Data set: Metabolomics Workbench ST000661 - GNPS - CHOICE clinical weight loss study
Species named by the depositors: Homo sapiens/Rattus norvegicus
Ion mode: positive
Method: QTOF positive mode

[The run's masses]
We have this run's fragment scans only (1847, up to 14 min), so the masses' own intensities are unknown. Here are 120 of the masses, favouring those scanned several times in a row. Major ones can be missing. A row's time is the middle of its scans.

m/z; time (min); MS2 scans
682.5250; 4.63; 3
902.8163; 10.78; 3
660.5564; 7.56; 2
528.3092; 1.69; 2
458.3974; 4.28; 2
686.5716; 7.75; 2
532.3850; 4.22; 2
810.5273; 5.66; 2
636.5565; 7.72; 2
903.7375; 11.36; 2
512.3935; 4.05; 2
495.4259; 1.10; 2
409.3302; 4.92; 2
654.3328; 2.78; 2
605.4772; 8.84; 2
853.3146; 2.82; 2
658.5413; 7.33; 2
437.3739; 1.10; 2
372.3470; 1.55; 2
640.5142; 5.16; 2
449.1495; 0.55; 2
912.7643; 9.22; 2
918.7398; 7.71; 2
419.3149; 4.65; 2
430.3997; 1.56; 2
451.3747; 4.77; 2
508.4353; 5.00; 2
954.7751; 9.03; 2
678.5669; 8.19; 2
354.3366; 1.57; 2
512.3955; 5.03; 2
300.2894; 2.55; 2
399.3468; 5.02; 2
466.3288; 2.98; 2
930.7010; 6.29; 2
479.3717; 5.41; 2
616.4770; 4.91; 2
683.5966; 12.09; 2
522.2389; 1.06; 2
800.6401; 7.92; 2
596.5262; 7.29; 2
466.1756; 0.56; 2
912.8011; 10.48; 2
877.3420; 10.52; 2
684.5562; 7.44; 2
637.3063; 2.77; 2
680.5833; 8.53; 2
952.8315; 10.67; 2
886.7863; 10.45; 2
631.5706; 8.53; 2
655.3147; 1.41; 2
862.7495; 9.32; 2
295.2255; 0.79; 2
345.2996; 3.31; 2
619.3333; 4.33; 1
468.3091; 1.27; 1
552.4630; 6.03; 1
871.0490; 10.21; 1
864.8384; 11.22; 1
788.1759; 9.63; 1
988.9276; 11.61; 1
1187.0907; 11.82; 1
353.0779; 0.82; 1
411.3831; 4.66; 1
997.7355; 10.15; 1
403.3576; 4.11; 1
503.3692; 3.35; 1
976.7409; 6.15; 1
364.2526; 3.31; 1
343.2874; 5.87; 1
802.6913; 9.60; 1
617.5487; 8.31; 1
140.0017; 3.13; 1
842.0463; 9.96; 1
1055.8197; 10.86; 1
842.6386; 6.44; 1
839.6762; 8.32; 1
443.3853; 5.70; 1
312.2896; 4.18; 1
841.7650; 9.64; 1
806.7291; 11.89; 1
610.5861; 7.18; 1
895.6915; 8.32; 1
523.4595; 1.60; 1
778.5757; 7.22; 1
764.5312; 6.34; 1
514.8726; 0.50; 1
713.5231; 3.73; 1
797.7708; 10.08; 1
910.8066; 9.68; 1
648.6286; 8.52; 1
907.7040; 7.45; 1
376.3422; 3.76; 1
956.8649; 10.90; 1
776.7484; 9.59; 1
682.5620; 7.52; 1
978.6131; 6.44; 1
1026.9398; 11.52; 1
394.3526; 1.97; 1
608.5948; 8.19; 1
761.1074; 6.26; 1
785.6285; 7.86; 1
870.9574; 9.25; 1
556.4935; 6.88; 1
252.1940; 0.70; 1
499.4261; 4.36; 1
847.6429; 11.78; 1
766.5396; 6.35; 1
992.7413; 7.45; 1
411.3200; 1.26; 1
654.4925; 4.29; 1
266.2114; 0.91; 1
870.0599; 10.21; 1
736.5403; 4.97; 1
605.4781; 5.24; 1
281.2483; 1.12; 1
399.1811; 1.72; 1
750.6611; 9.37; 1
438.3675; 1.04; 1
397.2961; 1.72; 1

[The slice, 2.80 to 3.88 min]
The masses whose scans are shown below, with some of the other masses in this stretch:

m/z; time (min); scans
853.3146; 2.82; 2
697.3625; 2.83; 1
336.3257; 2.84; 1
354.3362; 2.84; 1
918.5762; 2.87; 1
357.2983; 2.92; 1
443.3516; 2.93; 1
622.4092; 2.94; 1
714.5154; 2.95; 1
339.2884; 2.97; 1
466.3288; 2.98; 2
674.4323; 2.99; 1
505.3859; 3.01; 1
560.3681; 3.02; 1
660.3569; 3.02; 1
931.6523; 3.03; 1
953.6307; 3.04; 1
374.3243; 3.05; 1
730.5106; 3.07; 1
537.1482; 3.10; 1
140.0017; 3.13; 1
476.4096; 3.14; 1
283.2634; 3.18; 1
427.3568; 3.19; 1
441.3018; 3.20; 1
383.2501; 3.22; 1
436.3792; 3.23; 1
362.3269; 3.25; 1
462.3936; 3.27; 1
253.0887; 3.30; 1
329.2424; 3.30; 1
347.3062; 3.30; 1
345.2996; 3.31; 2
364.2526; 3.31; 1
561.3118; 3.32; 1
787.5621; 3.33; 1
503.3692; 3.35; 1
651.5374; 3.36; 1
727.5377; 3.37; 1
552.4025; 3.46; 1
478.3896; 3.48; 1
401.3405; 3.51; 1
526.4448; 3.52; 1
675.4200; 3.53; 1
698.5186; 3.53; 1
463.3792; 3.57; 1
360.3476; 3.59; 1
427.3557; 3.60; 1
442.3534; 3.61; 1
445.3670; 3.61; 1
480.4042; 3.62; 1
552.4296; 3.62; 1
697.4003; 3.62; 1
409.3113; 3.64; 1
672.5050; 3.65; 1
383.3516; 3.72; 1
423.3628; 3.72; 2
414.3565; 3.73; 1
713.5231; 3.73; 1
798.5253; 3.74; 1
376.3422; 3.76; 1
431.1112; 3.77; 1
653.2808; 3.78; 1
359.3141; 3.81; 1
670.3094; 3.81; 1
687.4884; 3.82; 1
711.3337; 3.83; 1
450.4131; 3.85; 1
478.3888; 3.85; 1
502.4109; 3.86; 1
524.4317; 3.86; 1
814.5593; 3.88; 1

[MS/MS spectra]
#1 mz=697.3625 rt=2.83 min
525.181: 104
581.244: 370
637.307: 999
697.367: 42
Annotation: Tentative formulas, best first: C32H57O16+ 0.49; C30H58NaO16+ 0.39; C36H57O11S+ 0.10. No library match.

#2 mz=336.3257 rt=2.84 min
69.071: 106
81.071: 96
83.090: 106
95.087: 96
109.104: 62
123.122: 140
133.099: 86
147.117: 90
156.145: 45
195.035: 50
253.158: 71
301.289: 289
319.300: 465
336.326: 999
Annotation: Composition C22H42NO+; not identified further.

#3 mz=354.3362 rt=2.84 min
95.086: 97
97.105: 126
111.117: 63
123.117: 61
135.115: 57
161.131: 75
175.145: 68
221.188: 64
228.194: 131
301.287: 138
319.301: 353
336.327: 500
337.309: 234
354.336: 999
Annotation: Composition C22H44NO2+; not identified further. This ion alone may not settle the call.

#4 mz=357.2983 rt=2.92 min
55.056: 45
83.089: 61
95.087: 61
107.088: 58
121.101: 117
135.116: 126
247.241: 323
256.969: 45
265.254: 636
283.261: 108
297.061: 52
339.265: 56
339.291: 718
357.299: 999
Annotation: C21H41O4+; most likely C21H40O4 as [M+H]+. No structure assigned.

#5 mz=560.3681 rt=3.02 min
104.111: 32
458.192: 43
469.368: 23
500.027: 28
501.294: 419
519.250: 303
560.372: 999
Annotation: Losses from the precursor: C3H9N to 501.294. Assigned product ions: 501.294 C24H47NaO7P+, 469.368 C24H54O6P+. Tentatively the lipid LPC 19:0 or its isomer PC O-19:0 (C27H56NO7P, [M+Na]+).

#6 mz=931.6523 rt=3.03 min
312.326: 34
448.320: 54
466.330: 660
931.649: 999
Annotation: Probably LPE O-18:1, C23H48NO6P, as [2M+H]+. This ion alone may not settle the call.

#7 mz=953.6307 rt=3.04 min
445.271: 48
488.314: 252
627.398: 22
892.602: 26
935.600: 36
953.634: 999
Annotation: Elutes with scan 6, and the two masses fit one molecule, C23H48NO6P, as [2M+H]+ there and [2M+Na]+ here. Probably LPE O-18:1, C23H48NO6P, as [2M+Na]+. This ion alone may not settle the call.

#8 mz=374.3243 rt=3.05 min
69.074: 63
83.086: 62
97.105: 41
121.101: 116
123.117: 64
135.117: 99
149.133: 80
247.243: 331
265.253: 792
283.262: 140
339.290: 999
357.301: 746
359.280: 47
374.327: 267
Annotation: Losses from the precursor: H2O + NH3 to 339.290, C3H9NO2 to 283.262. Assigned ions: 357.301 C21H41O4+, 339.290 C21H39O3+, 265.253 C18H33O+, 247.243 C18H31+. Probably MG 18:1, C21H40O4, as [M+NH4]+.

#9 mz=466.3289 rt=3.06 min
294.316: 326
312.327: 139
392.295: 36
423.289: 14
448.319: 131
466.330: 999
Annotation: Comes out with scan 6, and the two masses fit one molecule, C23H48NO6P, as [2M+H]+ there and [M+H]+ here. The ion is then C23H49NO6P+.

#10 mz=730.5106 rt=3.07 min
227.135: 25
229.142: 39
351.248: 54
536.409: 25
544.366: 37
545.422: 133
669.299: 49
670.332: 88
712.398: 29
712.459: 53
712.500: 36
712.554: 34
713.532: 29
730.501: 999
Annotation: Losses from the precursor: H2O to 712.500. No confident formula. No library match.

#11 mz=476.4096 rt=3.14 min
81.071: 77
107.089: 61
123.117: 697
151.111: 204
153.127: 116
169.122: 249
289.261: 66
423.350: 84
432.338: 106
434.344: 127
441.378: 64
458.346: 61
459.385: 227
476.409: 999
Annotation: Assigned product ions: 459.385 C30H51O3+, 153.127 C10H17O+, 123.117 C9H15+. Composition C30H54NO3+; not identified further.

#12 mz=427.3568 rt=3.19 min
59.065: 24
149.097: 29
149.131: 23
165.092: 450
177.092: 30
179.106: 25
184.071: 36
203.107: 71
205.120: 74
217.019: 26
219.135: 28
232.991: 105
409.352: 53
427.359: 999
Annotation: Assigned product ions: 203.107 C13H15O2+, 179.106 C11H15O2+, 177.092 C11H13O2+, 165.092 C10H13O2+, 149.097 C10H13O+. C29H47O2+; most likely C29H46O2 as [M+H]+. No structure assigned. Class: Prenol lipids.
Structure candidates for C29H46O2 [M+H]+, most likely first:
  29% CC(C)=CCCC(C)=CCCC(C)CCCC1(C)CCc2c(C)c(O)c(C)c(C)c2O1
  15% Cc1c(C)c2c(c(C)c1O)CCC(C)(CCCC(C)CC=CC(C)C=CCC(C)C)O2
  6% C=CC(C(C)CCC=C(C)CCCC(C)C)C1(C)CCc2c(C)c(O)c(C)c(C)c2O1
  50% other

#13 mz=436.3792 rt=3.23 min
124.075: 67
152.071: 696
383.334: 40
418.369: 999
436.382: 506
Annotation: Peaks explained: 418.369 C27H48NO2+, 383.334 C27H43O+, 152.071 C8H10NO2+, 124.075 C7H10NO+. Composition C27H50NO3+; not identified further.

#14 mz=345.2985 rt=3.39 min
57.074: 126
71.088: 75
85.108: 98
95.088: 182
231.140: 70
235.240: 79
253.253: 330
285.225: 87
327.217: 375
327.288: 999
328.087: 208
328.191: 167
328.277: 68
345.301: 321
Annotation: Losses from the precursor: H2O to 327.288. Peaks explained: 327.288 C20H39O3+, 253.253 C17H33O+. Probably MG 17:0, C20H40O4, as [M+H]+.

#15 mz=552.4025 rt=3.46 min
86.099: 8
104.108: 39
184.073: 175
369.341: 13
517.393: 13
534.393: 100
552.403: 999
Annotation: Assigned ions: 534.393 C28H57NO6P+, 184.073 C5H15NO4P+. Level 3: LPC 20:0 | C28H58NO7P | [M+H]+. The spectrum gives chain length, not branching or attachment site.

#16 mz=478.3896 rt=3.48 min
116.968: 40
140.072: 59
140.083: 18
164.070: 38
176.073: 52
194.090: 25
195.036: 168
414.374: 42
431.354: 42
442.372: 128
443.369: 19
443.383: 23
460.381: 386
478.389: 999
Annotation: Assigned ions: 460.381 C29H50NO3+, 442.372 C29H48NO2+. Composition C29H52NO4+; not identified further.

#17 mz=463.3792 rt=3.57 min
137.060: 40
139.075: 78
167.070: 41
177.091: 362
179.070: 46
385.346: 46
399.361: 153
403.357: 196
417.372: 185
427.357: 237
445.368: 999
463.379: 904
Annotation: Assigned product ions: 445.368 C29H49O3+, 427.357 C29H47O2+, 403.357 C27H47O2+, 177.091 C11H13O2+. Composition C29H51O4+; not identified further.

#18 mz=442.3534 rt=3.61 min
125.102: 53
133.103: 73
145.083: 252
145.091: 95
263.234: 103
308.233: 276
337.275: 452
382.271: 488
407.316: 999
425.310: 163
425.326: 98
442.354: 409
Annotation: Losses from the precursor: H2O + NH3 to 407.316. Fragment formulas: 425.326 C25H45O5+, 407.316 C25H43O4+, 337.275 C21H37O3+, 133.103 C10H13+. Tentative composition C25H48NO5+.

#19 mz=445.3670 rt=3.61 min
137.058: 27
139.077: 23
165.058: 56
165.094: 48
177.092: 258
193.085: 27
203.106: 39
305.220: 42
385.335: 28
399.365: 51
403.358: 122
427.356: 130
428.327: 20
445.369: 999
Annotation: Losses from the precursor: C2H2O to 403.358. Composition C29H49O3+; not identified further. This scan alone may not settle the call.
Structure candidates for C29H48O3 [M+H]+, most likely first:
  8% Cc1c(C)c2c(c(C)c1O)CC(=O)C(C)(CCCC(C)CCCC(C)CCCC(C)C)O2
  6% Cc1c(C)c2c(c(C)c1O)CCC(C)(CCCC(C)CCCC(C)CCCC1(C)CO1)O2 (in silico)
  3% Cc1c(C)c2c(c(C)c1O)CCC(C)(CCCC(C)CCCC(C)CCC1OC1(C)C)O2 (in silico)
  83% other

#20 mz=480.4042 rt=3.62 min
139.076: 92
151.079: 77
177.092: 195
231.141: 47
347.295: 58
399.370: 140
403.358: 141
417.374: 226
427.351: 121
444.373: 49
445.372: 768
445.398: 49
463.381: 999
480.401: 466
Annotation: Peaks explained: 463.381 C29H51O4+, 445.372 C29H49O3+, 417.374 C28H49O2+, 403.358 C27H47O2+, 177.092 C11H13O2+, 139.076 C8H11O2+. Composition C29H54NO4+; not identified further.

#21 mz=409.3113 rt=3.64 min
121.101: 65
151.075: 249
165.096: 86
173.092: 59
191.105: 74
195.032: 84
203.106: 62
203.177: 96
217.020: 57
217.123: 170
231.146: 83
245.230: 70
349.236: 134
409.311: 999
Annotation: Small ions: 121.101 C9H13+. No confident formula. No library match.

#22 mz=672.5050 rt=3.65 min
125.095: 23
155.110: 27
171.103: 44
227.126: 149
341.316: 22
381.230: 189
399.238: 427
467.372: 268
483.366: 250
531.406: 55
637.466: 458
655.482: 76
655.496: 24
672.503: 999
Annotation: Losses from the precursor: NH3 to 655.482. Fragment formulas: 637.466 C37H65O8+, 399.238 C21H35O7+. Tentative composition C37H70NO9+.

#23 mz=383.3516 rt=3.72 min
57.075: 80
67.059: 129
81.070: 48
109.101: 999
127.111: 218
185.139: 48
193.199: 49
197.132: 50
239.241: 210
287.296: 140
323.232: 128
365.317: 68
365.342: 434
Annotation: Assigned product ions: 365.342 C24H45O2+, 287.296 C18H39O2+, 109.101 C8H13+. Composition C24H47O3+; not identified further.

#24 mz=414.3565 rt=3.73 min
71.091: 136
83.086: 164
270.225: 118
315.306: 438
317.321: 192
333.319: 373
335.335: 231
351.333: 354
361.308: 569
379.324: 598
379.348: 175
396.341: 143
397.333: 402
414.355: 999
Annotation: Small ions: 83.086 C6H11+. No confident formula. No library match.

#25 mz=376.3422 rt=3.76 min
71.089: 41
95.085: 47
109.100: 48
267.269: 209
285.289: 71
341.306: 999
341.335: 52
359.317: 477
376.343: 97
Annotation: Assigned ions: 359.317 C21H43O4+, 341.306 C21H41O3+, 267.269 C18H35O+, 95.085 C7H11+. C21H46NO4+; most likely C21H42O4 as [M+NH4]+. No structure assigned. Class: Glycerolipids.

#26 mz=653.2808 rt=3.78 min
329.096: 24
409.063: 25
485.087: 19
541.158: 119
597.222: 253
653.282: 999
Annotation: Losses from the precursor: C4H8 to 597.222. Tentative formulas, best first: C32H45O14+ 0.33. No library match.

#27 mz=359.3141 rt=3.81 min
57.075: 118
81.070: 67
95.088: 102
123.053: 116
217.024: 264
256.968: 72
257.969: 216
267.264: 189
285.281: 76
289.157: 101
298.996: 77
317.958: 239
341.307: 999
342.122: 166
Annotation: Elutes with scan 25, and the two masses fit one molecule, C21H42O4, as [M+NH4]+ there and [M+H]+ here. Going by this scan only: Tentative formulas, best first: C21H43O4+ 0.57. Top candidate: [M+H]+ of C21H42O4. Under C21H43O4+: peaks explained: 341.307 C21H41O3+, 285.281 C18H37O2+, 81.070 C6H9+. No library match.

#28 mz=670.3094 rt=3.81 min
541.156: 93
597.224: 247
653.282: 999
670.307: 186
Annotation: Losses from the precursor: NH3 to 653.282. Tentative formulas, best first: C36H43F3N3O6+ 0.11. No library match.

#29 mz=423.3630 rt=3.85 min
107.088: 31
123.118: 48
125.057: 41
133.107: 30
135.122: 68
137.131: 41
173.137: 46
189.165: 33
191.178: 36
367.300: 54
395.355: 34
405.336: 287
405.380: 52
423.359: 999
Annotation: Losses from the precursor: C4H8 to 367.300. Small ions: 123.118 C9H15+. No confident formula. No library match.

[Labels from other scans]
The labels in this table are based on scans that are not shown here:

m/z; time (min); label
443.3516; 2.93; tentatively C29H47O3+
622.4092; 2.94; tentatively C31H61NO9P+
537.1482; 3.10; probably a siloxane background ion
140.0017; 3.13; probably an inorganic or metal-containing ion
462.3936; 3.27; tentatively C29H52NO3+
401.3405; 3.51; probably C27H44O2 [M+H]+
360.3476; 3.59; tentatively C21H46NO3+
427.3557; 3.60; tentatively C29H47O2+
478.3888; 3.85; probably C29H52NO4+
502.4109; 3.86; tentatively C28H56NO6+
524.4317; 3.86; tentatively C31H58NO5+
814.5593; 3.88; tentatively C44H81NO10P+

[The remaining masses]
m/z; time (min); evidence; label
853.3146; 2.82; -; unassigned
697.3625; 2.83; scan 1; unassigned
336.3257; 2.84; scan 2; C22H42NO+
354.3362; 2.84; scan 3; probably C22H44NO2+
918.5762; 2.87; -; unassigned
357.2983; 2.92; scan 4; probably C21H40O4 [M+H]+
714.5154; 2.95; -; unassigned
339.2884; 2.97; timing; probably [M+H-H2O]+ of the molecule that gives 374.3243 (likely MG 18:1)
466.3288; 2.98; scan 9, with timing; probably [M+H]+ of the molecule that gives 931.6523 (likely LPE O-18:1)
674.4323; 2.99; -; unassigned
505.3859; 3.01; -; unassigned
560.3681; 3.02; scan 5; tentatively LPC 19:0 or its isomer PC O-19:0, C27H56NO7P [M+Na]+
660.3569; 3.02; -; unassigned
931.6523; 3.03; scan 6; likely LPE O-18:1, C23H48NO6P [2M+H]+
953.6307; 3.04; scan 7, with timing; probably [2M+Na]+ of the molecule that gives 931.6523 (likely LPE O-18:1)
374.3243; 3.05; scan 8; likely MG 18:1, C21H40O4 [M+NH4]+
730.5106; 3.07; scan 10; unassigned
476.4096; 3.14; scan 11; C30H54NO3+
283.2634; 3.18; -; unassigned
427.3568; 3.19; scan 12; probably C29H46O2 [M+H]+
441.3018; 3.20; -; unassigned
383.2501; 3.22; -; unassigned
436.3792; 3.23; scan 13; C27H50NO3+
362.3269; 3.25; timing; probably [M+NH4]+ of the molecule that gives 345.2996 (likely MG 17:0)
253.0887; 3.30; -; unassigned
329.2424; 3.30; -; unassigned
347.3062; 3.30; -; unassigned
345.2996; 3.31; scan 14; likely MG 17:0, C20H40O4 [M+H]+
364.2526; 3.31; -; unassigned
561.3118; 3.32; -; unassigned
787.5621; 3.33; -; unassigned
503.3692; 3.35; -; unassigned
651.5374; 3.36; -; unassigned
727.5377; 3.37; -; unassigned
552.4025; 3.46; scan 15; LPC 20:0, C28H58NO7P [M+H]+
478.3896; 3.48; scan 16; C29H52NO4+
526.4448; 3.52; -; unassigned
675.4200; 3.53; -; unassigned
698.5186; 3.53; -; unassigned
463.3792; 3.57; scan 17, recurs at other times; C29H51O4+ (perhaps background, or a peak's tail)
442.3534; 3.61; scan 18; tentatively C25H48NO5+
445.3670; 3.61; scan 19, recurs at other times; probably C29H49O3+ (perhaps background, or a peak's tail)
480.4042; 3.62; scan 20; C29H54NO4+
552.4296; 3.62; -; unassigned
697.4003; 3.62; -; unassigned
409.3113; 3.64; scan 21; unassigned
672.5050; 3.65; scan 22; tentatively C37H70NO9+
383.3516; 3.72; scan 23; C24H47O3+
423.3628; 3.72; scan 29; unassigned
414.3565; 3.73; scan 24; unassigned
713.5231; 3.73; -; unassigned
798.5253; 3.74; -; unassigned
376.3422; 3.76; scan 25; probably C21H42O4 [M+NH4]+
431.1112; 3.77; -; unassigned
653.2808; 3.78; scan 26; unassigned
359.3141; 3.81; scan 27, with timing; probably [M+H]+ of the molecule that gives 376.3422 (C21H42O4)
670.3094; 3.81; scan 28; unassigned
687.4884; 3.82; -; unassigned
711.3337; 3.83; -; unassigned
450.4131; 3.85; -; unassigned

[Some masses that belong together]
- At 3.03 min, 3 masses probably come from one molecule, likely LPE O-18:1 (C23H48NO6P): 931.6523 [2M+H]+, 466.3288 [M+H]+ and 953.6307 [2M+Na]+.
- At 3.05 min, 2 masses probably come from one molecule, likely MG 18:1 (C21H40O4): 374.3243 [M+NH4]+ and 339.2884 [M+H-H2O]+.
- At 3.31 min, 2 masses probably come from one molecule, likely MG 17:0 (C20H40O4): 345.2996 [M+H]+ and 362.3269 [M+NH4]+.
- At 3.76 min, 2 masses probably come from one molecule, C21H42O4: 376.3422 [M+NH4]+ and 359.3141 [M+H]+.